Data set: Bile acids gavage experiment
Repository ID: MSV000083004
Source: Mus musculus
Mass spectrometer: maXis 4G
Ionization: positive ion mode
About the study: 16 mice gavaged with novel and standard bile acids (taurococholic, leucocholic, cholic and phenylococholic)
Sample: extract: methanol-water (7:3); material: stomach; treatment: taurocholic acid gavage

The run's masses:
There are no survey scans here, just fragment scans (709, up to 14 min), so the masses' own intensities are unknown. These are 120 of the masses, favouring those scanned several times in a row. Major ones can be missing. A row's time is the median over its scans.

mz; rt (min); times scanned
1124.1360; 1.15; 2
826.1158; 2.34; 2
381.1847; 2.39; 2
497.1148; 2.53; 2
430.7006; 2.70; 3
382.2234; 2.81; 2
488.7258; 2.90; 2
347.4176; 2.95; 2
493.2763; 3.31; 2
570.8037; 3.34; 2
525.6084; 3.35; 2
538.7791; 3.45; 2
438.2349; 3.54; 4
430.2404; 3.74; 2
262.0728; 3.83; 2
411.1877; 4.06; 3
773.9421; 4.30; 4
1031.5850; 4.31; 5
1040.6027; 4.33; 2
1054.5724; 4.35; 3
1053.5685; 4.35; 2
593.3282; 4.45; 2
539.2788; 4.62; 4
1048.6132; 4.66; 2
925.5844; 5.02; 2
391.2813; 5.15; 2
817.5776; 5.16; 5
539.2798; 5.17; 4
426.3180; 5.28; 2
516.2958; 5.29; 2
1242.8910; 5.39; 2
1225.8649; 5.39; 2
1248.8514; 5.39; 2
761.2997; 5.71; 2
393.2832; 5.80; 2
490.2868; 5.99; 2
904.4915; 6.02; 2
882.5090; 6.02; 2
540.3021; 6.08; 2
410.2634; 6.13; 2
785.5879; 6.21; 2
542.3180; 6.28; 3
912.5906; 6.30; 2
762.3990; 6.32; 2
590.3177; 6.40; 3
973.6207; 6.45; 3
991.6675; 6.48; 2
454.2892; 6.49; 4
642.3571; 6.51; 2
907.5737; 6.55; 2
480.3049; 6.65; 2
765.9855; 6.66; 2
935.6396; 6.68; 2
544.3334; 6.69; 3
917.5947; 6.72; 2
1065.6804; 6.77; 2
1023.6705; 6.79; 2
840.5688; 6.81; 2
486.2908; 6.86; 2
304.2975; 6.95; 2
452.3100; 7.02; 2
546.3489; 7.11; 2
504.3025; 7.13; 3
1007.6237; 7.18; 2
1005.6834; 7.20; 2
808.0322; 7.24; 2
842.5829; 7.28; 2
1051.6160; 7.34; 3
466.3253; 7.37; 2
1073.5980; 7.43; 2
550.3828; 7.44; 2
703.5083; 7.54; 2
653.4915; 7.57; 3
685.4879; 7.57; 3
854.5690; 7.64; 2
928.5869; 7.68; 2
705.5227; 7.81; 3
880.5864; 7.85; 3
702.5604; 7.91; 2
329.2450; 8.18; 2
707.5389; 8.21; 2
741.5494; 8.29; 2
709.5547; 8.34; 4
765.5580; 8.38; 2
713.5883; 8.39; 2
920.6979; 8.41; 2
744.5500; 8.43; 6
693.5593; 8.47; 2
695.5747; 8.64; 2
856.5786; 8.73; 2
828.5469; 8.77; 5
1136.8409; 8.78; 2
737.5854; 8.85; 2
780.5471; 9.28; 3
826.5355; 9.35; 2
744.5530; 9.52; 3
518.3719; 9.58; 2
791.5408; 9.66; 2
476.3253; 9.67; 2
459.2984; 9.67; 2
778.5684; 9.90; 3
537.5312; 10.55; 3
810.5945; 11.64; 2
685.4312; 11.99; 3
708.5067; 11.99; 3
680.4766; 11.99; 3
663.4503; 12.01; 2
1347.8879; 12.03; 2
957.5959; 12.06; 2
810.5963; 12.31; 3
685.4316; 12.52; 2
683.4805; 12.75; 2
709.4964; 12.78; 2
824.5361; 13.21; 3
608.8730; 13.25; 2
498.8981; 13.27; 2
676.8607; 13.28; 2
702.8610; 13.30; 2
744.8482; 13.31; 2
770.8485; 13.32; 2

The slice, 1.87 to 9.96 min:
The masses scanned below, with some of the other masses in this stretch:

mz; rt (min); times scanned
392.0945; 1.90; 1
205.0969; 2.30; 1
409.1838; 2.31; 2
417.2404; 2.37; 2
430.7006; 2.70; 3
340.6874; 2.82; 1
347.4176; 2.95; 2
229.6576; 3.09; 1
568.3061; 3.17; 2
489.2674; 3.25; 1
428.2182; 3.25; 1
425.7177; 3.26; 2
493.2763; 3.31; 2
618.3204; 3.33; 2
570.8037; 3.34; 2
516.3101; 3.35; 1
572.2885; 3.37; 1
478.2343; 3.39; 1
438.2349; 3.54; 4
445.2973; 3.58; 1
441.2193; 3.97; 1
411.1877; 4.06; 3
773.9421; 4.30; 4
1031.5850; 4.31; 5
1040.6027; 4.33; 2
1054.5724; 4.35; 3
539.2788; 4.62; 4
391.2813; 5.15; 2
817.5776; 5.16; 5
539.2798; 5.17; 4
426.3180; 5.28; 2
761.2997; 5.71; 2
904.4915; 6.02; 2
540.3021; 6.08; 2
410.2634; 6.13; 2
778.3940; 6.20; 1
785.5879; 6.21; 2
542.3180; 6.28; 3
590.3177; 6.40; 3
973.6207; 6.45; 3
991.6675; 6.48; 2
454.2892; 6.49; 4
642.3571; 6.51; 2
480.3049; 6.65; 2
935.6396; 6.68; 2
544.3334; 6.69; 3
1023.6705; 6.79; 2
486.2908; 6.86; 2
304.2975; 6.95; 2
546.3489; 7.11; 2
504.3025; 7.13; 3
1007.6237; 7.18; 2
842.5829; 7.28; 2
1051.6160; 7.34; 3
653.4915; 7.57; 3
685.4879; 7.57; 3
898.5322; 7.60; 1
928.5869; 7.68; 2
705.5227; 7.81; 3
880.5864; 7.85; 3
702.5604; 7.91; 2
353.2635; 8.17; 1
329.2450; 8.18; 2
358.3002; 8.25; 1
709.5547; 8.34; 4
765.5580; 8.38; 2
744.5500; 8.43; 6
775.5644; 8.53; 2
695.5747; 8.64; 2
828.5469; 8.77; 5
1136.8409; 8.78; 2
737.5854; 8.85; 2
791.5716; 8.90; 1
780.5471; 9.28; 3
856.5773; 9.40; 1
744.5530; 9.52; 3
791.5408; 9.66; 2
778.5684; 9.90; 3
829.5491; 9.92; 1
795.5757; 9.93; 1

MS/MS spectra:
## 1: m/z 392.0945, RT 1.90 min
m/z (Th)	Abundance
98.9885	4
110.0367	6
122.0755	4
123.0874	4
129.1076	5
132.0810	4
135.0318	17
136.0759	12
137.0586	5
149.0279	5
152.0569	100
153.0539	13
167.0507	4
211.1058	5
Likely formula C12H18N5O8P ([M+H]+, ion C12H19N5O8P+).
Peak assignments:
- 152.0569: C5H6N5O+
- 132.0810: C9H10N+
Candidates for C12H18N5O8P [M+H]+, with the chance of each:
- CCOP(=O)(O)OCC1OC(n2cnc3c(=O)[nH]c(N)nc32)C(O)C1O (in silico), p=5%
- CCOP(=O)(O)OC1C(CO)OC(n2cnc3c(=O)[nH]c(N)nc32)C1O, p=4%
- CCC1(n2cnc3c(=O)[nH]c(N)nc32)OC(CO)C(OP(=O)(O)O)C1O, p=3%
- something else, p=88%

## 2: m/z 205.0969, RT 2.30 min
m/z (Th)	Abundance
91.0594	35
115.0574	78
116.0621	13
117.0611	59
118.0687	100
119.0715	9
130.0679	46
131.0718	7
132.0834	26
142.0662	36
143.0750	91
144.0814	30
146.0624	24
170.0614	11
Mass differences fit H2O + NH3 to 170.0614. Small ions: 144.0814 C10H10N+.

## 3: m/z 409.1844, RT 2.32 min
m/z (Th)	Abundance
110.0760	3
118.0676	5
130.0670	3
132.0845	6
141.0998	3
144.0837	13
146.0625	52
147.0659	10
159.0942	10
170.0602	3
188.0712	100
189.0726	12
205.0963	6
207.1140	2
Likely formula C22H24N4O4 ([M+H]+, ion C22H25N4O4+). This scan alone may not settle the call.
Peak assignments:
- 188.0712: C11H10NO2+

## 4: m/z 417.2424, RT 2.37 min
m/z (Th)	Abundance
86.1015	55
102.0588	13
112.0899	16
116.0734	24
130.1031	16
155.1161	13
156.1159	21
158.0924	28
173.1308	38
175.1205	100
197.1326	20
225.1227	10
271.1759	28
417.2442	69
Likely formula C17H32N6O6 ([M+H]+, ion C17H33N6O6+). This scan alone may not settle the call.
Peak assignments:
- 417.2442: C17H33N6O6+ precursor
- 271.1759: C12H23N4O3+
- 158.0924: C6H12N3O2+
Candidates for C17H32N6O6 [M+H]+, with the chance of each:
- CC(C)CC(NC(=O)CCC(N)C(=O)O)C(=O)NC(CCCN=C(N)N)C(=O)O, p=16%
- glutamylleucylarginine, CC(C)CC(NC(=O)C(N)CCC(=O)O)C(=O)NC(CCCN=C(N)N)C(=O)O, p=4%
- something else, p=80%

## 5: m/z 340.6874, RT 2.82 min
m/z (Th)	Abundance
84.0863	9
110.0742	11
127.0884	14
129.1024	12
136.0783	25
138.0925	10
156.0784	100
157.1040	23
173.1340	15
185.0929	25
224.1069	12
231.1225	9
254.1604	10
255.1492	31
Small ions: 129.1024 C6H13N2O+.

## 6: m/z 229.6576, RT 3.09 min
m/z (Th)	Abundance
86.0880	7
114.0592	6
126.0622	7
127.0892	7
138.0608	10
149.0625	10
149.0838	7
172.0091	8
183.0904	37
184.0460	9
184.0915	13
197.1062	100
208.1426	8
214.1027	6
Not annotated.

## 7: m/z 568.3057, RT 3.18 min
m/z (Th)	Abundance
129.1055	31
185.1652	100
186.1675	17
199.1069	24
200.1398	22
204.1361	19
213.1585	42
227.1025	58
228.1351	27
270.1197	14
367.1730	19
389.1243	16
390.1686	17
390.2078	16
Unassigned.

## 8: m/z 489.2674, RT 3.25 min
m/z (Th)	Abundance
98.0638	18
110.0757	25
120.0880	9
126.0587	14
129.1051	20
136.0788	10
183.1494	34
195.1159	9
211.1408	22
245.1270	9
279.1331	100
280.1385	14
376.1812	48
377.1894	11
Composition C25H37N4O6+; not identified further. This scan alone may not settle the call.

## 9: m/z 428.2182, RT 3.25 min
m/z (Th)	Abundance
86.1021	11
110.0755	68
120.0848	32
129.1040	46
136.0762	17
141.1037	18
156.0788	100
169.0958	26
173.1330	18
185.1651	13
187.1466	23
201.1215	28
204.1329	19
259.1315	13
Small ions: 173.1330 C13H17+, 136.0762 C8H10NO+. Possible markers: 136.0762 (tyrosine immonium).

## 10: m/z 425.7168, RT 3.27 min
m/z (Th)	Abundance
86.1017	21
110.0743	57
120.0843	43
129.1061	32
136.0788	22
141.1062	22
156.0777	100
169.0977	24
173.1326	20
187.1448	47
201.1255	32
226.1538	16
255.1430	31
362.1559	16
Small ions: 173.1326 C13H17+, 169.0977 C8H13N2O2+.

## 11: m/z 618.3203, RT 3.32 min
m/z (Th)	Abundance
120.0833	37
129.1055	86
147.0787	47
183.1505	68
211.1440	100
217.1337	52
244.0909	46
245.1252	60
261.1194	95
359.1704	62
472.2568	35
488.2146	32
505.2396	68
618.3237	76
Likely formula C29H43N7O8 ([M+H]+, ion C29H44N7O8+). This scan alone may not settle the call.
Peak assignments:
- 618.3237: C29H44N7O8+ precursor
- 505.2396: C23H33N6O7+
- 488.2146: C23H30N5O7+
- 472.2568: C24H34N5O5+
- 261.1194: C9H17N4O5+
- 245.1252: C9H17N4O4+
- 217.1337: C13H17N2O+
- 211.1440: C11H19N2O2+
- 183.1505: C10H19N2O+
- 147.0787: C8H9N3+•

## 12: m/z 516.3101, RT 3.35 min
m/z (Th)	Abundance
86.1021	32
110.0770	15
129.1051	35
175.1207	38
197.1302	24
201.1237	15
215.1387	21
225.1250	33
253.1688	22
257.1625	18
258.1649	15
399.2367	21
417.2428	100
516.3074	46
Ion formula probably C22H42N7O7+. This scan alone may not settle the call.

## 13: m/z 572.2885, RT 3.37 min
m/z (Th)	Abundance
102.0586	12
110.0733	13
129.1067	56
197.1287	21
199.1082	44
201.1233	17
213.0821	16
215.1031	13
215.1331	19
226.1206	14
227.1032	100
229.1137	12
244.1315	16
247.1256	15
Ion formula probably C25H42N5O10+. This scan alone may not settle the call.
Peak assignments:
- 229.1137: C5H17N4O6+
- 227.1032: C10H15N2O4+
- 215.1031: C9H15N2O4+
- 201.1233: C9H17N2O3+
- 199.1082: C9H15N2O3+
- 197.1287: C10H17N2O2+

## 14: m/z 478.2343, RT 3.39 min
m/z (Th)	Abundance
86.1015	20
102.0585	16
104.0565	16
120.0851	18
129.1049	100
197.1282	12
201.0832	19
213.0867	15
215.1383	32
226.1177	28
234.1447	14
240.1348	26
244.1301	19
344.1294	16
No confident match or formula.

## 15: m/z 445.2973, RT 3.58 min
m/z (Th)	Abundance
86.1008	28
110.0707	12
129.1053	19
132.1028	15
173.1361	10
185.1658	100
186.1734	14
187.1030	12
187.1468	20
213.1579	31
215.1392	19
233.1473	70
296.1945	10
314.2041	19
Composition C21H41N4O6+; not identified further. This scan alone may not settle the call.

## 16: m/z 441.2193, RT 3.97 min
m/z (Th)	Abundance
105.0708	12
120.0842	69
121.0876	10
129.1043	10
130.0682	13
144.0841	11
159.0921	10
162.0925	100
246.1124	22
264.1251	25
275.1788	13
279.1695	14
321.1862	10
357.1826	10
Mass differences fit C6H10O5 to 279.1695. Small ions: 159.0921 C10H11N2+, 105.0708 C8H9+.

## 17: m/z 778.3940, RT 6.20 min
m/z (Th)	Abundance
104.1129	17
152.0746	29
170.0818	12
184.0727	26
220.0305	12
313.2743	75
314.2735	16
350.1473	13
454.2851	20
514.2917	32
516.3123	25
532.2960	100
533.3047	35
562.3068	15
Small ions: 170.0818 C8H12NO3+.

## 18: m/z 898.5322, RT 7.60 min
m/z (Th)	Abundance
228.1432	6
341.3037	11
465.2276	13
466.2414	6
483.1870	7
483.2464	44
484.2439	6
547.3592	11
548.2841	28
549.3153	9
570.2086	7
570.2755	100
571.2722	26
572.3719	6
Ion formula probably C45H82NNaO13P+. Another ion of the same compound would help confirm this.

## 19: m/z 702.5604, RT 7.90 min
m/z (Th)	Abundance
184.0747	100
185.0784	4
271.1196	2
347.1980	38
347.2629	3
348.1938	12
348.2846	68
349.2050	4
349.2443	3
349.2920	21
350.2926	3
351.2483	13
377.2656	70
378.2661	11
Ion formula probably C39H78N2O6P+. What was isolated is the M+1 isotope of that ion.

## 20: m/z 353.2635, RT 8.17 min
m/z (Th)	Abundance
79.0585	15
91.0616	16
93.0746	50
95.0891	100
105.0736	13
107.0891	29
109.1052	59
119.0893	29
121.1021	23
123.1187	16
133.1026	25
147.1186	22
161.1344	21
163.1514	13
Composition C19H38NaO4+; not identified further. Another ion of the same compound would help confirm this. Much of the strong signal is not assigned to this ion.

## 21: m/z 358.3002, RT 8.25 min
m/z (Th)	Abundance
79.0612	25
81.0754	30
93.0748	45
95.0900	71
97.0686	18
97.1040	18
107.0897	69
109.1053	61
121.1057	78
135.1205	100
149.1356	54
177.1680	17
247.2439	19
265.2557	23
Ion formula probably C21H41O4+. What was isolated is the M+1 isotope of that ion.

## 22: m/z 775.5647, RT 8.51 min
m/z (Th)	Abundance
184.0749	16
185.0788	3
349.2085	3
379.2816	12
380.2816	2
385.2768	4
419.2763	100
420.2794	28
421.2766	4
Tentatively Met-C16:0, CCCCCCCCCCCCCCCC(=O)NC(CCSC)C(=O)O or a related isomer (C21H41NO3S, [2M+H]+). Another ion of the same compound would help confirm this.
Peak assignments:
- 421.2766: C25H41O3S+

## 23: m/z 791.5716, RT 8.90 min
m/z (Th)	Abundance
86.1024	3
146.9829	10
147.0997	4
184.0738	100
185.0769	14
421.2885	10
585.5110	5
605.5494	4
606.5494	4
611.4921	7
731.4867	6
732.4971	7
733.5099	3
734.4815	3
Ion formula probably C44H82NNaO7P+. What was isolated is the M+1 isotope of that ion.

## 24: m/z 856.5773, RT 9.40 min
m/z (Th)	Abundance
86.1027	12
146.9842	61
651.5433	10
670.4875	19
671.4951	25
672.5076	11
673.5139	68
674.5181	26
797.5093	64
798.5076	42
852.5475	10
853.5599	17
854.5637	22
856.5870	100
Likely the lipid PC 40:6 (C48H84NO8P, [M+Na]+).
Peak assignments:
- 856.5870: C48H84NNaO8P+ precursor
- 798.5076: C44H74NNaO8P+ (C4H10 lost)
- 797.5093: C45H75NaO8P+ (C3H9N lost)
- 146.9842: C4H4O4P+

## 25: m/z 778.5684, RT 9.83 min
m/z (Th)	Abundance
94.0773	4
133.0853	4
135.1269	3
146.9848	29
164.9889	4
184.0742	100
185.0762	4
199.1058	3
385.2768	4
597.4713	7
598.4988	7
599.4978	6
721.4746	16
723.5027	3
Likely formula C45H80NO7P ([M+H]+, ion C45H81NO7P+). Likely class: Glycerophospholipids.
Peak assignments:
- 184.0742: C5H15NO4P+
- 146.9848: C4H4O4P+

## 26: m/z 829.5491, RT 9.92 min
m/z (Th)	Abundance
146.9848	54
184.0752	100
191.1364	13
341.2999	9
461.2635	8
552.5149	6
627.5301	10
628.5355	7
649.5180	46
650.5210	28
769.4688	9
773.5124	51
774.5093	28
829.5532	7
Ion formula probably C48H79NO8P+. What was isolated is the M+1 isotope of that ion.

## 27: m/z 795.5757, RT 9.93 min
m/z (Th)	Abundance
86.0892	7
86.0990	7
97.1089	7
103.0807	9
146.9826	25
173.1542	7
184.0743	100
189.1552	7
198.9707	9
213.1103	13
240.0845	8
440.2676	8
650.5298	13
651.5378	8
Small ions: 173.1542 C10H21O2+.

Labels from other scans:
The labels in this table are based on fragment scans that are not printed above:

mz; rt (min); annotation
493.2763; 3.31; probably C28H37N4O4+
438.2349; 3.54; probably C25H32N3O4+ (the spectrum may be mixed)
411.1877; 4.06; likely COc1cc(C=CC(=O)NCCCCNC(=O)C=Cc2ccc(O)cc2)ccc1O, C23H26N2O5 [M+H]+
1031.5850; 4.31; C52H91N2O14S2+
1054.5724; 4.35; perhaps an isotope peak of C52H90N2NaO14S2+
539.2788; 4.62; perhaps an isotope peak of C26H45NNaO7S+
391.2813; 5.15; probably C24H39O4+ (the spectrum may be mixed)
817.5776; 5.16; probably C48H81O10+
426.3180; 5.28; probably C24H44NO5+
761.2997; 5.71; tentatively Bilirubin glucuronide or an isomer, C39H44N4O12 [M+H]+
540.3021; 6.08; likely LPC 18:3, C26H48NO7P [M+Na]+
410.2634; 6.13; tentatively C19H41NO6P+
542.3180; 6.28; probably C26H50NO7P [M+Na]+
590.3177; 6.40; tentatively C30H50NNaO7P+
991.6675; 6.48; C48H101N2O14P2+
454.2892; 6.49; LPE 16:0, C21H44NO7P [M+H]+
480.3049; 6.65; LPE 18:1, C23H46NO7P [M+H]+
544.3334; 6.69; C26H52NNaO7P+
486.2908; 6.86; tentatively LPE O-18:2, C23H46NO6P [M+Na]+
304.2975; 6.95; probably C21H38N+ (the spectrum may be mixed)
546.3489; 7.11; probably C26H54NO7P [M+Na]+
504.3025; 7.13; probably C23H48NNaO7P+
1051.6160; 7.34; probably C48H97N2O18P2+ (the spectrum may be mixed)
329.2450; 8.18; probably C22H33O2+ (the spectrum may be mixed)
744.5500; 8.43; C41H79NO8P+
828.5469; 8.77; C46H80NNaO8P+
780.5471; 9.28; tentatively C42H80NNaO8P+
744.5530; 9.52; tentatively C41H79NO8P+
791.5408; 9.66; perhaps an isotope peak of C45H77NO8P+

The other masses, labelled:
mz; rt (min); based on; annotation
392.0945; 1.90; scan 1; probably C12H18N5O8P [M+H]+
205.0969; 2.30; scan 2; unknown
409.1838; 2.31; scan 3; probably C22H24N4O4 [M+H]+
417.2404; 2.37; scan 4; probably C17H32N6O6 [M+H]+
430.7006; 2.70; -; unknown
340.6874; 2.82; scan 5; unknown
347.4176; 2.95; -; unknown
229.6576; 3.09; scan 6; unknown
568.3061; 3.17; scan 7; unknown
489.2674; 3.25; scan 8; probably C25H37N4O6+
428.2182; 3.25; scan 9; unknown
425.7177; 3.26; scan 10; unknown
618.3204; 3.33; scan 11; probably C29H43N7O8 [M+H]+
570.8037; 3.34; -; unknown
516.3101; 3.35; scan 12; tentatively C22H42N7O7+
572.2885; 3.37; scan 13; tentatively C25H42N5O10+
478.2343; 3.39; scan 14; unknown
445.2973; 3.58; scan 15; probably C21H41N4O6+
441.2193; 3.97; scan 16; unknown
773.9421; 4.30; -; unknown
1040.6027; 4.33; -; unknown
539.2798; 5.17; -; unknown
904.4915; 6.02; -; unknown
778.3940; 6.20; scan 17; unknown
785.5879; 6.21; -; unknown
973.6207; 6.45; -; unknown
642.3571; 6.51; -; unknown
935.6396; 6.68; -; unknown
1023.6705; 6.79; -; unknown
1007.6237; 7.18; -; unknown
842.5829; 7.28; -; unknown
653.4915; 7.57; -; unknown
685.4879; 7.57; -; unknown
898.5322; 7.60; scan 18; tentatively C45H82NNaO13P+
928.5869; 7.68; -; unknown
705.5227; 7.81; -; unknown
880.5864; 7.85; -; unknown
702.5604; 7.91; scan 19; perhaps an isotope peak of C39H78N2O6P+
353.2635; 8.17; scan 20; probably C19H38NaO4+ (the spectrum may be mixed)
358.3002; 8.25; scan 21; perhaps an isotope peak of C21H41O4+
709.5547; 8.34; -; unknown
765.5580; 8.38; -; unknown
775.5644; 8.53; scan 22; tentatively Met-C16:0 or an isomer, C21H41NO3S [2M+H]+
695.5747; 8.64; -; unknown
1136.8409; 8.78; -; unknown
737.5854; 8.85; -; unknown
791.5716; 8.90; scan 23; perhaps an isotope peak of C44H82NNaO7P+
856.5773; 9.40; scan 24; likely PC 40:6, C48H84NO8P [M+Na]+
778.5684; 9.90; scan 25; probably C45H80NO7P [M+H]+
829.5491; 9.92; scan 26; perhaps an isotope peak of C48H79NO8P+
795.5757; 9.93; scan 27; unknown